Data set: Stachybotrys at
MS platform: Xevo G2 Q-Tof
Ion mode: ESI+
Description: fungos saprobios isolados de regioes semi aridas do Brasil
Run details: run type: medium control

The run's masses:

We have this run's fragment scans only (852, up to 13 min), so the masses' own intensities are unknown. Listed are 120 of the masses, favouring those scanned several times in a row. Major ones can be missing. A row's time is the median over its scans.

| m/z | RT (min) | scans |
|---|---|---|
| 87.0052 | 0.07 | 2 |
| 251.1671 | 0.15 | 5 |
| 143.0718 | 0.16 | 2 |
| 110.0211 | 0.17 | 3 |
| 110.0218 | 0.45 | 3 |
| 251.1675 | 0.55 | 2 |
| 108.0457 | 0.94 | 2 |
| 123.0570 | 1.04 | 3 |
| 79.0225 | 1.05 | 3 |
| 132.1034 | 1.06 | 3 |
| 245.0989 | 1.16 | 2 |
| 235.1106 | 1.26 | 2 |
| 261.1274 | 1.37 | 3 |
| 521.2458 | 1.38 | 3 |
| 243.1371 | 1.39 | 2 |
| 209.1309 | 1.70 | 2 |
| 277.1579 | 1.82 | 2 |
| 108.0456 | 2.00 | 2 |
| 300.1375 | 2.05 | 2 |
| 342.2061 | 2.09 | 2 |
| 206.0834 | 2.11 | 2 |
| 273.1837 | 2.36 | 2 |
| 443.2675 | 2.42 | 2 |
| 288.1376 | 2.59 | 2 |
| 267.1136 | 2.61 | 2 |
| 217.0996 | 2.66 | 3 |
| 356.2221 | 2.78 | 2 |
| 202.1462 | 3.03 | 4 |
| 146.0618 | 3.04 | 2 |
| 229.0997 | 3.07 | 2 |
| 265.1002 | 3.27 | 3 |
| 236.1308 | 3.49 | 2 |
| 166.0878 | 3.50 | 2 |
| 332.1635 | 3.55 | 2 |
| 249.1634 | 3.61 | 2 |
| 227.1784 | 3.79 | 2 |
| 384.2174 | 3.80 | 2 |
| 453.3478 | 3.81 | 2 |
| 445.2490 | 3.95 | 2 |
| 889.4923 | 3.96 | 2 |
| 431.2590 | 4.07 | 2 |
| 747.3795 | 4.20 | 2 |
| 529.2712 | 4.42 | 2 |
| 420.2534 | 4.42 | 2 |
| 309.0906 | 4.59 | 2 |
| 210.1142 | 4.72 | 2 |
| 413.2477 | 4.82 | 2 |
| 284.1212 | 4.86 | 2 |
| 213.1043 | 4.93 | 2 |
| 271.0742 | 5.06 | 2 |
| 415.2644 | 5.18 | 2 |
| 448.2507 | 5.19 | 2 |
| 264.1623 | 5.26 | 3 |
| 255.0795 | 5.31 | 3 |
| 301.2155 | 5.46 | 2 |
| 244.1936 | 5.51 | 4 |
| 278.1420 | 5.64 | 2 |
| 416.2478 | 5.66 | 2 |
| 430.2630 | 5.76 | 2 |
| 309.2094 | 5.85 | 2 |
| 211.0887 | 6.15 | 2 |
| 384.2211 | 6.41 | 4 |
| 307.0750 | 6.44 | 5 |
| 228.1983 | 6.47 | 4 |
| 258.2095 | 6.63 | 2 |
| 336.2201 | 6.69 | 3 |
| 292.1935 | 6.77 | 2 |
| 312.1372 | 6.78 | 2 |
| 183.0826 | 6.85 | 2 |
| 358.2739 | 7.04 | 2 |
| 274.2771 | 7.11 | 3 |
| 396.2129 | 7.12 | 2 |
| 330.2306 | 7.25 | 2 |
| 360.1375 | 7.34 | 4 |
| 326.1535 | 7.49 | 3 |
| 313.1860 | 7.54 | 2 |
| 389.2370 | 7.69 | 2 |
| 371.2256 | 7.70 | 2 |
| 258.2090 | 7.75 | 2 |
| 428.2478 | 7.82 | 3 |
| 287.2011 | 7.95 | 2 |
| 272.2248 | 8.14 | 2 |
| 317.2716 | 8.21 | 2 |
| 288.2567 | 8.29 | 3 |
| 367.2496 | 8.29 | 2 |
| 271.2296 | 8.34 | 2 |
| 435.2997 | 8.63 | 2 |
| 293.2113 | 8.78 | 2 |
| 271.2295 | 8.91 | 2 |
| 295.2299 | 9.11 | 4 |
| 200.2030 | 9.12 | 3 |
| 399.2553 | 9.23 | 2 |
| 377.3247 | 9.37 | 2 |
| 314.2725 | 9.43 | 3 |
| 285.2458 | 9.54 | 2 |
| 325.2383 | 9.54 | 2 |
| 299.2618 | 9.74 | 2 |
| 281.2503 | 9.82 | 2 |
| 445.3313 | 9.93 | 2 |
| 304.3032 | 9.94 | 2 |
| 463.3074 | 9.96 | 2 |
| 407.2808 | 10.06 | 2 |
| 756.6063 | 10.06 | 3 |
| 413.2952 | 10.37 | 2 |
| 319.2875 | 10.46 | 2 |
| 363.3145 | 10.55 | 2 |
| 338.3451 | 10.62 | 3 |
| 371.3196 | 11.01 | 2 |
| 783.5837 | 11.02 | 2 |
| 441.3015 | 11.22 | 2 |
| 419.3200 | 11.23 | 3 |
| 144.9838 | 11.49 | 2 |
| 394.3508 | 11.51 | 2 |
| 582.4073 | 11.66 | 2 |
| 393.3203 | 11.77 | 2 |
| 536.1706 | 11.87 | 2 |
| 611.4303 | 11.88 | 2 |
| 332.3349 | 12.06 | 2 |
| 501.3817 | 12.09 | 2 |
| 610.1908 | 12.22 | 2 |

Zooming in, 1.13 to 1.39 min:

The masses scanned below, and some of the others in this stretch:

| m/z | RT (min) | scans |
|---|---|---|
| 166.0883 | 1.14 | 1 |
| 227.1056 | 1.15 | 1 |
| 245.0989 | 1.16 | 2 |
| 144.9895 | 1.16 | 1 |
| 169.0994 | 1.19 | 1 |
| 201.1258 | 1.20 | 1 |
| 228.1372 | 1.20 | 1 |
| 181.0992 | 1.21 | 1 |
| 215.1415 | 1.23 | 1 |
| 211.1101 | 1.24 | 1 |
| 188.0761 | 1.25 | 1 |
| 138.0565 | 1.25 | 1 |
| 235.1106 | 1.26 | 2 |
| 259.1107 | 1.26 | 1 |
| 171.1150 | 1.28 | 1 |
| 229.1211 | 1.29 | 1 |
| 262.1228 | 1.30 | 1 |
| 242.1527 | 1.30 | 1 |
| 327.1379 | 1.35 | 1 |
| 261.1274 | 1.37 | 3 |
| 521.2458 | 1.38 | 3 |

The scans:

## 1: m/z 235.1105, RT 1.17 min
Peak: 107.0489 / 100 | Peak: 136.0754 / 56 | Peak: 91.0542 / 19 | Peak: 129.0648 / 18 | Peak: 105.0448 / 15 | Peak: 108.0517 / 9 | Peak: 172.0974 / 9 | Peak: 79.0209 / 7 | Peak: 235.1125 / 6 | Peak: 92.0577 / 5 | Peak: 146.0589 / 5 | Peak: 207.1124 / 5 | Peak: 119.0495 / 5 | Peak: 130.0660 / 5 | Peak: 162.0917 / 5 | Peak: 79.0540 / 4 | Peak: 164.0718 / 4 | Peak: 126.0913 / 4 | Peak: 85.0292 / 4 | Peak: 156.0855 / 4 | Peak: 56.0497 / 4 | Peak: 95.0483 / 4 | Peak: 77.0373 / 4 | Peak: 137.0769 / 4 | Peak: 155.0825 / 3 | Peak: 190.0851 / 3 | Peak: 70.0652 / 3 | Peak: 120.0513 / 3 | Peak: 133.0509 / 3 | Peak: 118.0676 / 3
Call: Ion C12H15N2O3+, likely [M+H]+ of C12H14N2O3; structure open. Estimated probability 0.93. Class: Carboxylic acids and derivatives.
Assigned peaks: m/z 207.1124 C11H15N2O2+ | m/z 162.0917 C10H12NO+ | m/z 146.0589 C9H8NO+ | m/z 136.0754 C8H10NO+ | m/z 129.0648 C5H9N2O2+ | m/z 119.0495 C8H7O+ | m/z 107.0489 C7H7O+ | m/z 105.0448 C6H5N2+ | m/z 91.0542 C7H7+ | m/z 79.0540 C6H7+
Chance of each structure for C12H14N2O3 [M+H]+: cyclo(L-Tyr-Ala), CC1NC(=O)C(Cc2ccc(O)cc2)NC1=O 39% | CN1CC(=O)NC(Cc2ccc(O)cc2)C1=O (in silico) 4% | none of these 57%

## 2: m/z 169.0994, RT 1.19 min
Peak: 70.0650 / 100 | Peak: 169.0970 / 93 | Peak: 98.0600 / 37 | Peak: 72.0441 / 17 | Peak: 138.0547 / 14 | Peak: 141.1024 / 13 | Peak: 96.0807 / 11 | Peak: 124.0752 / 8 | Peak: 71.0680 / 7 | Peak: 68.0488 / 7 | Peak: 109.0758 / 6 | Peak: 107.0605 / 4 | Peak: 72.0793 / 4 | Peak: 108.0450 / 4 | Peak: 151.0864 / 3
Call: Composition C8H13N2O2+; not identified further. Possibly formed in the source. Estimated probability 0.92.
Assigned peaks: m/z 169.0970 C8H13N2O2+ (precursor) | m/z 141.1024 C7H13N2O+ | m/z 138.0547 C7H8NO2+ | m/z 124.0752 C7H10NO+ | m/z 109.0758 C6H9N2+ | m/z 107.0605 C6H7N2+ | m/z 98.0600 C5H8NO+ | m/z 96.0807 C6H10N+ | m/z 72.0441 C3H6NO+ | m/z 70.0650 C4H8N+ | m/z 68.0488 C4H6N+

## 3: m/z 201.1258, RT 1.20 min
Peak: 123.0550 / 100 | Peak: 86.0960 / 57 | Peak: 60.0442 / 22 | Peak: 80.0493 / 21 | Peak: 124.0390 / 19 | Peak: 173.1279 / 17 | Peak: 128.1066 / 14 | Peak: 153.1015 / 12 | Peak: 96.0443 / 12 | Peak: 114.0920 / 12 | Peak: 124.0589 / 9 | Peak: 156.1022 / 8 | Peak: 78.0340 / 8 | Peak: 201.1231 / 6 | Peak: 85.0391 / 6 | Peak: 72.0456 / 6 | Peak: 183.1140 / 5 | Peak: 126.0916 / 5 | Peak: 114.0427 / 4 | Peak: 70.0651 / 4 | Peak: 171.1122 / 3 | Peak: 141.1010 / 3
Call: Ion C9H17N2O3+, likely [M+H]+ of C9H16N2O3; structure open. Estimated probability 0.84.
Assigned peaks: m/z 201.1231 C9H17N2O3+ (precursor) | m/z 173.1279 C8H17N2O2+ | m/z 156.1022 C8H14NO2+ | m/z 153.1015 C8H13N2O+ | m/z 128.1066 C7H14NO+ | m/z 126.0916 C7H12NO+ | m/z 124.0390 C6H6NO2+ | m/z 123.0550 C6H7N2O+ | m/z 114.0920 C6H12NO+ | m/z 96.0443 C5H6NO+ | m/z 86.0960 C5H12N+ | m/z 85.0391 C3H5N2O+ | m/z 80.0493 C5H6N+ | m/z 78.0340 C5H4N+ | m/z 70.0651 C4H8N+ | m/z 60.0442 C2H6NO+
Chance of each structure: CC(C)CC1N=C(O)C(CO)N=C1O as [M+H]+ 39% | Cyclo-(Ile-Ser), CCC(C)C1NC(=O)C(CO)NC1=O as [M+H]+ 9% | Serylleucine, CC(C)CC(NC(=O)C(N)CO)C(=O)O as [M+H-H2O]+ 4% | none of these 48%

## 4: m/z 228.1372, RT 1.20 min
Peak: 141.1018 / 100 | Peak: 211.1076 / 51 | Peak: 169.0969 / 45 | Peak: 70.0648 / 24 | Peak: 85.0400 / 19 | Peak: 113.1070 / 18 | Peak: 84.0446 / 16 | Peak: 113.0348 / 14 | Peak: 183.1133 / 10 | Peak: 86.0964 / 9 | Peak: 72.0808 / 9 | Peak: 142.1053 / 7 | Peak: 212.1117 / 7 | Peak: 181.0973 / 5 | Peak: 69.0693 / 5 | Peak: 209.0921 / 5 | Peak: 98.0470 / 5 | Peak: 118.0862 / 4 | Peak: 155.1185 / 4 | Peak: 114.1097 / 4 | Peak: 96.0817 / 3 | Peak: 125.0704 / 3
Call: Ion C10H18N3O3+, likely [M+H]+ of C10H17N3O3; structure open. Estimated probability 0.86. Class: Carboxylic acids and derivatives.
Assigned peaks: m/z 211.1076 C10H15N2O3+ | m/z 183.1133 C9H15N2O2+ | m/z 181.0973 C9H13N2O2+ | m/z 169.0969 C8H13N2O2+ | m/z 141.1018 C7H13N2O+ | m/z 118.0862 C5H12NO2+ | m/z 113.1070 C6H13N2+ | m/z 113.0348 C4H5N2O2+ | m/z 86.0964 C5H12N+ | m/z 85.0400 C3H5N2O+ | m/z 84.0446 C4H6NO+ | m/z 72.0808 C4H10N+ | m/z 70.0648 C4H8N+ | m/z 69.0693 C5H9+
Chance of each structure for C10H17N3O3 [M+H]+: Cordycedipeptide A, CCC(C)C1NC(=O)C(CC(N)=O)NC1=O 39% | CC(C)CC1NC(=O)C(CC(N)=O)NC1=O 20% | none of these 41%

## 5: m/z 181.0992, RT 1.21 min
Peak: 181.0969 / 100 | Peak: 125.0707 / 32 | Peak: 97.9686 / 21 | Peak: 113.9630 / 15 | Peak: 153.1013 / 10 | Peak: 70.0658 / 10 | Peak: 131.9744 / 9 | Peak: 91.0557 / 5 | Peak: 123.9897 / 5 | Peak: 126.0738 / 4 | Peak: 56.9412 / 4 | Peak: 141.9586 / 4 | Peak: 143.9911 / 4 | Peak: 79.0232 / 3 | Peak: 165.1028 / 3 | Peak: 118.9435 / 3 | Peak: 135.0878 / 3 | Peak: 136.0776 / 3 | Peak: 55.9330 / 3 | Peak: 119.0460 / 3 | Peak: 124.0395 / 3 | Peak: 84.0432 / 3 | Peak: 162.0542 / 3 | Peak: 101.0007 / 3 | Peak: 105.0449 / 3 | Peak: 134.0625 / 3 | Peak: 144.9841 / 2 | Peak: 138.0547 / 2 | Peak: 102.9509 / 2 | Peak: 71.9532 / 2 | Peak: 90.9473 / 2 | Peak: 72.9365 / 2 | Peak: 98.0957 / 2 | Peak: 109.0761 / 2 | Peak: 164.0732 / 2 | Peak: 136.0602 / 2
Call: Ion formula probably C9H13N2O2+. Possibly formed in the source.

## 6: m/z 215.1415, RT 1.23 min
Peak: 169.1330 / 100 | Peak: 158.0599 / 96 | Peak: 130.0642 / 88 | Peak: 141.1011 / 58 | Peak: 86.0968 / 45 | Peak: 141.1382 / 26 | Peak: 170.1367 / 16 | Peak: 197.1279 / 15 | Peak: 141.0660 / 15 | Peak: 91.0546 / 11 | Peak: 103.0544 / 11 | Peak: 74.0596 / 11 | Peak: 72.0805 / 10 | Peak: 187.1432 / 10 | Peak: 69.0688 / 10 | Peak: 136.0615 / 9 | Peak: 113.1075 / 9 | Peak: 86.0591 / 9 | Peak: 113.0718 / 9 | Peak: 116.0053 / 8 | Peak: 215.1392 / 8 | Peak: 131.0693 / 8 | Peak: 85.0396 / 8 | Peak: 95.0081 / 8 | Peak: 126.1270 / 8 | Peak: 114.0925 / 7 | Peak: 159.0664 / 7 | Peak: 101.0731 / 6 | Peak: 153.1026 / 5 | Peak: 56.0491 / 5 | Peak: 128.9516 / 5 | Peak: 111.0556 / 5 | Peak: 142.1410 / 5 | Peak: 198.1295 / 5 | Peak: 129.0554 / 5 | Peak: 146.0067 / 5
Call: Ion C10H19N2O3+, likely [M+H]+ of C10H18N2O3; structure open. Estimated probability 0.96.
Assigned peaks: m/z 215.1392 C10H19N2O3+ (precursor) | m/z 197.1279 C10H17N2O2+ | m/z 187.1432 C9H19N2O2+ | m/z 169.1330 C9H17N2O+ | m/z 153.1026 C8H13N2O+ | m/z 141.1382 C8H17N2+ | m/z 141.1011 C7H13N2O+ | m/z 141.0660 C6H9N2O2+ | m/z 130.0642 C9H8N+ | m/z 129.0554 C6H9O3+ | m/z 126.1270 C8H16N+ | m/z 113.1075 C6H13N2+ | m/z 113.0718 C5H9N2O+ | m/z 111.0556 C5H7N2O+ | m/z 103.0544 C8H7+ | m/z 91.0546 C7H7+ | m/z 86.0968 C5H12N+ | m/z 86.0591 C4H8NO+ | m/z 85.0396 C3H5N2O+ | m/z 74.0596 C3H8NO+ | m/z 72.0805 C4H10N+ | m/z 69.0688 C5H9+ | m/z 56.0491 C3H6N+
Chance of each structure for C10H18N2O3 [M+H]+: CC(C)CC1NC(=O)C(C(C)O)NC1=O 7% | CC(C)CC1NC(C(C)C(=O)O)NC1=O 4% | 3-butan-2-yl-6-(1-hydroxyethyl)piperazine-2,5-dione, CCC(C)C1NC(=O)C(C(C)O)NC1=O (in silico) 3% | none of these 86%

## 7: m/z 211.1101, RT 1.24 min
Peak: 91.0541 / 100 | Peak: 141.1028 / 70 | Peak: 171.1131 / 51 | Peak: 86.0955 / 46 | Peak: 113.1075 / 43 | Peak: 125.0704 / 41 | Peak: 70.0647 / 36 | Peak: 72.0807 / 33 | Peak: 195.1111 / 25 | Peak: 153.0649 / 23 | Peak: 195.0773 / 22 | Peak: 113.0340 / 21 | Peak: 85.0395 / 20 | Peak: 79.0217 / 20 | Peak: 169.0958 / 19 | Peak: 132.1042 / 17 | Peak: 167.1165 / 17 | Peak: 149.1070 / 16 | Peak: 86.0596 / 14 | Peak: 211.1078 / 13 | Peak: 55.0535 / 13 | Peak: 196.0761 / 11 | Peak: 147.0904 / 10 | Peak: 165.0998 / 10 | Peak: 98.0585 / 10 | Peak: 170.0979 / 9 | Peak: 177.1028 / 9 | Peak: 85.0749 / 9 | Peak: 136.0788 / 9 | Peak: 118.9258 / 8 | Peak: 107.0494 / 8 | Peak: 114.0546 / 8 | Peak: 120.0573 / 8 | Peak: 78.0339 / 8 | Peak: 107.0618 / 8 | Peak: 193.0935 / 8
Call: Appears at about the same time as scan 4, and the two masses fit one molecule, C10H17N3O3, as [M+H]+ there and [M+H-NH3]+ here. So this ion is probably C10H15N2O3+.
Assigned peaks: m/z 211.1078 C10H15N2O3+ (precursor) | m/z 195.0773 C9H11N2O3+ | m/z 169.0958 C8H13N2O2+ | m/z 167.1165 C9H15N2O+ | m/z 153.0649 C7H9N2O2+ | m/z 149.1070 C9H13N2+ | m/z 147.0904 C9H11N2+ | m/z 141.1028 C7H13N2O+ | m/z 125.0704 C6H9N2O+ | m/z 114.0546 C5H8NO2+ | m/z 113.1075 C6H13N2+ | m/z 113.0340 C4H5N2O2+ | m/z 107.0494 C7H7O+ | m/z 91.0541 C7H7+ | m/z 86.0955 C5H12N+ | m/z 86.0596 C4H8NO+ | m/z 85.0749 C4H9N2+ | m/z 85.0395 C3H5N2O+ | m/z 78.0339 C5H4N+ | m/z 72.0807 C4H10N+ | m/z 70.0647 C4H8N+ | m/z 55.0535 C4H7+
Chance of each structure for C10H14N2O3 [M+H]+: Cyclic-Pro-hyp, O=C1C2CC(O)CN2C(=O)C2CCCN12 14% | none of these 86%

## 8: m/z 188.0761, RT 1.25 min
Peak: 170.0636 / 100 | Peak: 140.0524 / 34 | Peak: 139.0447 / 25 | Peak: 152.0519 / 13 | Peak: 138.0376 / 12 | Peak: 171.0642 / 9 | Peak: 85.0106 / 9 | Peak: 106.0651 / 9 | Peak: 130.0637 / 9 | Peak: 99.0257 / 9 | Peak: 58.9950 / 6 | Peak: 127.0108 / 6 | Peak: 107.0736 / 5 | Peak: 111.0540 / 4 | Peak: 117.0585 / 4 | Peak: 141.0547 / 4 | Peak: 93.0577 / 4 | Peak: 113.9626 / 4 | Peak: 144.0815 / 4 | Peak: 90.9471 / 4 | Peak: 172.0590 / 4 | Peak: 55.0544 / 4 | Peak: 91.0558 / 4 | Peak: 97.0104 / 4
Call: Ion C8H14NO2S+, likely [M+H]+ of C8H13NO2S; structure open. Estimated probability 0.85.
Assigned peaks: m/z 170.0636 C8H12NOS+ | m/z 152.0519 C8H10NS+ | m/z 140.0524 C7H10NS+ | m/z 139.0447 C7H9NS+• | m/z 138.0376 C7H8NS+ | m/z 106.0651 C7H8N+ | m/z 99.0257 C5H7S+ | m/z 85.0106 C4H5S+ | m/z 58.9950 C2H3S+

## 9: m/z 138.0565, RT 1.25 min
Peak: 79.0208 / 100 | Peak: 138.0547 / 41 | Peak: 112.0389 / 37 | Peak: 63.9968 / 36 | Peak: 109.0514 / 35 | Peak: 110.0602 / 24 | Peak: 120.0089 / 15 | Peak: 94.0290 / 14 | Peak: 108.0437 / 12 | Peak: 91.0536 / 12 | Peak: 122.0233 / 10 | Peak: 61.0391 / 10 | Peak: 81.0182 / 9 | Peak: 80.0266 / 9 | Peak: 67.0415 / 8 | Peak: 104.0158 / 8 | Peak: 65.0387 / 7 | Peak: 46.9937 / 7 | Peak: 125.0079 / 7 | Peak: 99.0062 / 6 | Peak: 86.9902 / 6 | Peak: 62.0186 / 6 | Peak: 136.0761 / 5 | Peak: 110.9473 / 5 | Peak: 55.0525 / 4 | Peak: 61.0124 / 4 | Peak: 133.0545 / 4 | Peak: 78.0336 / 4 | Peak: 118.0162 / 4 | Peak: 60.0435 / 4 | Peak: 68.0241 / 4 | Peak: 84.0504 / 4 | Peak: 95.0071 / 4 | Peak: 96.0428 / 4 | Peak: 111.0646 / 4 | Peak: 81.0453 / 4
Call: Ion formula probably C7H8NO2+. Possibly formed in the source.

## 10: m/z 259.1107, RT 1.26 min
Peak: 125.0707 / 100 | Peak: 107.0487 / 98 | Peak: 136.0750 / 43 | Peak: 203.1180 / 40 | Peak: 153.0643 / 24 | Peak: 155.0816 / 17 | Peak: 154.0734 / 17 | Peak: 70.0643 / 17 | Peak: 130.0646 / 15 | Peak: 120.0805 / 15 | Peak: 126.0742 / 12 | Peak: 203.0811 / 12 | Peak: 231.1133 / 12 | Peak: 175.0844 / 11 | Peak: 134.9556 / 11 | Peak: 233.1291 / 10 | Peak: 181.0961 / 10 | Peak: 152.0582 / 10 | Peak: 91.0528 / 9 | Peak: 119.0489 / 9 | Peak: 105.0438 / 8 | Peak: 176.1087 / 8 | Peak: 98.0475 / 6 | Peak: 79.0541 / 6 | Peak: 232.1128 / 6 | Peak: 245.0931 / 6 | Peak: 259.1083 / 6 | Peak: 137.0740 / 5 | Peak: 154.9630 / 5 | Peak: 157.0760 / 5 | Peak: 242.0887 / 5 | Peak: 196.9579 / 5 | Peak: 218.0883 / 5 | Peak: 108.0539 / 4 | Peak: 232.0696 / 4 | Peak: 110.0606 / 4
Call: [M+H]+ of C14H14N2O3; best candidate, uncertain: O=C1NC(Cc2ccc(O)cc2)C(=O)N2CCC=C12. Estimated probability 0.54.
Assigned peaks: m/z 259.1083 C14H15N2O3+ (precursor) | m/z 245.0931 C13H13N2O3+ | m/z 231.1133 C13H15N2O2+ | m/z 203.1180 C12H15N2O+ | m/z 203.0811 C11H11N2O2+ | m/z 157.0760 C10H9N2+ | m/z 155.0816 C7H11N2O2+ | m/z 154.0734 C7H10N2O2+• | m/z 136.0750 C8H10NO+ | m/z 130.0646 C9H8N+ | m/z 125.0707 C6H9N2O+ | m/z 120.0805 C8H10N+ | m/z 119.0489 C8H7O+ | m/z 110.0606 C6H8NO+ | m/z 107.0487 C7H7O+ | m/z 105.0438 C6H5N2+ | m/z 79.0541 C6H7+ | m/z 70.0643 C4H8N+
Chance of each structure for C14H14N2O3 [M+H]+: O=C1NC(Cc2ccc(O)cc2)C(=O)N2CCC=C12 54% | none of these 46%

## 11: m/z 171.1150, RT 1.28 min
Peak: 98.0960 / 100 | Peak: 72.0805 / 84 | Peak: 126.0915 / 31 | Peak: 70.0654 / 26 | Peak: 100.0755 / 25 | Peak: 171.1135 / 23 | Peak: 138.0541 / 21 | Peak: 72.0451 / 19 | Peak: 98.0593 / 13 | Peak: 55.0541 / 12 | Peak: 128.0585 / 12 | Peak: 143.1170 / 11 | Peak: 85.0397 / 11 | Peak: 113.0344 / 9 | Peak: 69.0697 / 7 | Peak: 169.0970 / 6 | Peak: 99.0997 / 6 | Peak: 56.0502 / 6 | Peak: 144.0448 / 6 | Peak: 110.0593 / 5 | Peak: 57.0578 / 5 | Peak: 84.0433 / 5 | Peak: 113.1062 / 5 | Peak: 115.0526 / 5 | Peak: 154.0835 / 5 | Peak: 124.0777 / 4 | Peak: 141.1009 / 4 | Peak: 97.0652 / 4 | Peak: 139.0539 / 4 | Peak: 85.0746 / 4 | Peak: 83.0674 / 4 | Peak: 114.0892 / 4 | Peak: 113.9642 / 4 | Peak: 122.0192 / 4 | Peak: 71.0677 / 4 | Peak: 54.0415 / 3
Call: Ion C8H15N2O2+, likely [M+H]+ of C8H14N2O2; structure open. Estimated probability 0.95.
Assigned peaks: m/z 171.1135 C8H15N2O2+ (precursor) | m/z 143.1170 C7H15N2O+ | m/z 141.1009 C7H13N2O+ | m/z 126.0915 C7H12NO+ | m/z 113.1062 C6H13N2+ | m/z 113.0344 C4H5N2O2+ | m/z 110.0593 C6H8NO+ | m/z 100.0755 C5H10NO+ | m/z 98.0960 C6H12N+ | m/z 98.0593 C5H8NO+ | m/z 97.0652 C6H9O+ | m/z 85.0397 C3H5N2O+ | m/z 84.0433 C4H6NO+ | m/z 72.0805 C4H10N+ | m/z 72.0451 C3H6NO+ | m/z 70.0654 C4H8N+ | m/z 69.0697 C5H9+ | m/z 56.0502 C3H6N+ | m/z 55.0541 C4H7+
Chance of each structure for C8H14N2O2 [M+H]+: 2-methyl-5-propan-2-yl-2,5-dihydropyrazine-3,6-diol, CC1N=C(O)C(C(C)C)N=C1O 11% | none of these 89%

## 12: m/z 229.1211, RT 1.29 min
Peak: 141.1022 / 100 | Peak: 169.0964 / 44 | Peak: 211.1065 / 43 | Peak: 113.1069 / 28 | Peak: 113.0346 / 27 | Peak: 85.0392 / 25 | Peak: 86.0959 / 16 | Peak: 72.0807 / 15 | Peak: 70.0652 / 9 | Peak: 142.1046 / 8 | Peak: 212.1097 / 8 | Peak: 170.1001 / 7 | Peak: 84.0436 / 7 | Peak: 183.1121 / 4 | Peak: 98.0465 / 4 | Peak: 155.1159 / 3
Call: Ion C10H17N2O4+, likely [M+H]+ of C10H16N2O4; structure open. Estimated probability 0.95. Class: Carboxylic acids and derivatives.
Assigned peaks: m/z 211.1065 C10H15N2O3+ | m/z 183.1121 C9H15N2O2+ | m/z 169.0964 C8H13N2O2+ | m/z 141.1022 C7H13N2O+ | m/z 113.1069 C6H13N2+ | m/z 113.0346 C4H5N2O2+ | m/z 86.0959 C5H12N+ | m/z 85.0392 C3H5N2O+ | m/z 84.0436 C4H6NO+ | m/z 72.0807 C4H10N+ | m/z 70.0652 C4H8N+
Chance of each structure for C10H16N2O4 [M+H]+: CC(C)CC1NC(=O)C(CC(=O)O)NC1=O 17% | 2-(5-butan-2-yl-3,6-dioxopiperazin-2-yl)acetic acid, CCC(C)C1NC(=O)C(CC(=O)O)NC1=O (in silico) 4% | none of these 79%

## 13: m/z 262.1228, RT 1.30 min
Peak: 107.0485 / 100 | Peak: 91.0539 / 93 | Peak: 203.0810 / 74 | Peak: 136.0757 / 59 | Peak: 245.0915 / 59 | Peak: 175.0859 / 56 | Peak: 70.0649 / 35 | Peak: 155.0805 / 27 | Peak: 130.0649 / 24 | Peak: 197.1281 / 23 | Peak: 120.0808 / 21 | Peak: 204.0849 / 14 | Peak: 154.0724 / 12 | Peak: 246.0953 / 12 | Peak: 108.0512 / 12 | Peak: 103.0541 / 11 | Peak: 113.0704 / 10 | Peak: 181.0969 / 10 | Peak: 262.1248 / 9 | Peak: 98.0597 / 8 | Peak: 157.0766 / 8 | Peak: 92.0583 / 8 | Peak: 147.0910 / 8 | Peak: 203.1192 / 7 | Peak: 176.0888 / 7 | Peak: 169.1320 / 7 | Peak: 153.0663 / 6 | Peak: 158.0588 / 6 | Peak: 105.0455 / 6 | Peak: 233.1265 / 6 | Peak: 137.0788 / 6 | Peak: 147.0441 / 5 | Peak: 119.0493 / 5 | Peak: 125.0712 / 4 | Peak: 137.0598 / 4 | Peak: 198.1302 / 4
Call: Low-mass fragments fit 130.0649 C9H8N+, 113.0704 C5H9N2O+, 103.0541 C8H7+, 91.0539 C7H7+, 70.0649 C4H8N+. Possible markers: 130.0649 (indole methylene), 91.0539 (benzyl or tropylium), 70.0649 (proline immonium).

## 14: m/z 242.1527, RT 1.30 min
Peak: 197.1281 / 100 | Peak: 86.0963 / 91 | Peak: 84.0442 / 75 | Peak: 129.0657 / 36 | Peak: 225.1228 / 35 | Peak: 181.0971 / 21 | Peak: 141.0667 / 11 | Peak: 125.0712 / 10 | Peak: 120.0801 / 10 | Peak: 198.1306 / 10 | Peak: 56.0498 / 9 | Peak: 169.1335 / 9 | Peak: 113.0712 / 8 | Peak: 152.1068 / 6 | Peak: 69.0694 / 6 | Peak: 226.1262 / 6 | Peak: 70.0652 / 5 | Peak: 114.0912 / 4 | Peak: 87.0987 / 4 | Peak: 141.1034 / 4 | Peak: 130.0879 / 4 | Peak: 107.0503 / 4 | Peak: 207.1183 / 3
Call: [M+H]+ of C11H19N3O3; a weak lead is CC(C)CC1NC(=O)C(CCC(N)=O)NC1=O or something close to it. Estimated probability 0.60. Class: Carboxylic acids and derivatives.
Assigned peaks: m/z 225.1228 C11H17N2O3+ | m/z 197.1281 C10H17N2O2+ | m/z 181.0971 C9H13N2O2+ | m/z 169.1335 C9H17N2O+ | m/z 152.1068 C9H14NO+ | m/z 141.0667 C6H9N2O2+ | m/z 129.0657 C5H9N2O2+ | m/z 125.0712 C6H9N2O+ | m/z 120.0801 C8H10N+ | m/z 114.0912 C6H12NO+ | m/z 113.0712 C5H9N2O+ | m/z 86.0963 C5H12N+ | m/z 84.0442 C4H6NO+ | m/z 70.0652 C4H8N+ | m/z 69.0694 C5H9+ | m/z 56.0498 C3H6N+

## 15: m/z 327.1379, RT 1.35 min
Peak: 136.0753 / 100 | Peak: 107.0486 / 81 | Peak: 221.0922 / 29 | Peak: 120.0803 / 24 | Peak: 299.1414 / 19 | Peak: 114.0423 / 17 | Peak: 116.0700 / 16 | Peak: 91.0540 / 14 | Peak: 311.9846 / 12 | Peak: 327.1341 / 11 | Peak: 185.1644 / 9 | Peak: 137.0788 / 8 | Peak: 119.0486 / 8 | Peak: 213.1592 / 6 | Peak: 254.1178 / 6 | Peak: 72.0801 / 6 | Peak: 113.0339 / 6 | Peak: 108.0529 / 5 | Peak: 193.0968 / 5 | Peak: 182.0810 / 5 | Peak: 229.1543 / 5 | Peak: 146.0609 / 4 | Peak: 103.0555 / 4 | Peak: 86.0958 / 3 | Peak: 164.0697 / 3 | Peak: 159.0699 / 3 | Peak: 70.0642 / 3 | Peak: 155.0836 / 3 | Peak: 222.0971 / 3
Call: [M+H]+ of C18H18N2O4; probably O=C1NC(Cc2ccc(O)cc2)C(=O)NC1Cc1ccc(O)cc1 or a near isomer. Estimated probability 0.75. Class: Carboxylic acids and derivatives.
Assigned peaks: m/z 327.1341 C18H19N2O4+ (precursor) | m/z 254.1178 C16H16NO2+ | m/z 221.0922 C11H13N2O3+ | m/z 193.0968 C10H13N2O2+ | m/z 182.0810 C9H12NO3+ | m/z 136.0753 C8H10NO+ | m/z 120.0803 C8H10N+ | m/z 119.0486 C8H7O+ | m/z 116.0700 C5H10NO2+ | m/z 113.0339 C4H5N2O2+ | m/z 107.0486 C7H7O+ | m/z 91.0540 C7H7+ | m/z 72.0801 C4H10N+

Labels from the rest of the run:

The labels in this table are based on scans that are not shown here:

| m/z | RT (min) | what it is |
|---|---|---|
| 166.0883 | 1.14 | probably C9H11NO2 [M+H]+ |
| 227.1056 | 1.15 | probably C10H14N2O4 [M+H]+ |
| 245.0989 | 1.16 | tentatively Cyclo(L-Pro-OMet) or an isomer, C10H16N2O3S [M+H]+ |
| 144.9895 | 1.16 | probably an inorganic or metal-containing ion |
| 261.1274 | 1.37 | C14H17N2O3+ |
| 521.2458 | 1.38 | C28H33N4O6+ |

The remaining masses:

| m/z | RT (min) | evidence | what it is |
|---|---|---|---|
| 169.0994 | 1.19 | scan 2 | C8H13N2O2+ |
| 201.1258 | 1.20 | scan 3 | probably C9H16N2O3 [M+H]+ |
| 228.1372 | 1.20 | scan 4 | probably C10H17N3O3 [M+H]+ |
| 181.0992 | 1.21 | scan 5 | tentatively C9H13N2O2+ |
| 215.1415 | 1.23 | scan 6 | probably C10H18N2O3 [M+H]+ |
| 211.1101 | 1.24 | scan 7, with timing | probably [M+H-NH3]+ of the molecule that gives 228.1372 (C10H17N3O3) |
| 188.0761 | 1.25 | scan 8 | probably C8H13NO2S [M+H]+ |
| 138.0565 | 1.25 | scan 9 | tentatively C7H8NO2+ |
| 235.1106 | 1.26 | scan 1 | probably C12H14N2O3 [M+H]+ |
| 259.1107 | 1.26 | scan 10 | tentatively O=C1NC(Cc2ccc(O)cc2)C(=O)N2CCC=C12, C14H14N2O3 [M+H]+ |
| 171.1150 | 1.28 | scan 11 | probably C8H14N2O2 [M+H]+ |
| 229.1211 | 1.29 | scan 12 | probably C10H16N2O4 [M+H]+ |
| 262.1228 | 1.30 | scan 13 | unassigned |
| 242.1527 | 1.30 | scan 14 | tentatively CC(C)CC1NC(=O)C(CCC(N)=O)NC1=O or an isomer, C11H19N3O3 [M+H]+ |
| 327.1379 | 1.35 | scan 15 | likely O=C1NC(Cc2ccc(O)cc2)C(=O)NC1Cc1ccc(O)cc1 or an isomer, C18H18N2O4 [M+H]+ |

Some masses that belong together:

- At 1.20 min, 2 masses probably come from one molecule, C10H17N3O3: 228.1372 [M+H]+ and 211.1101 [M+H-NH3]+.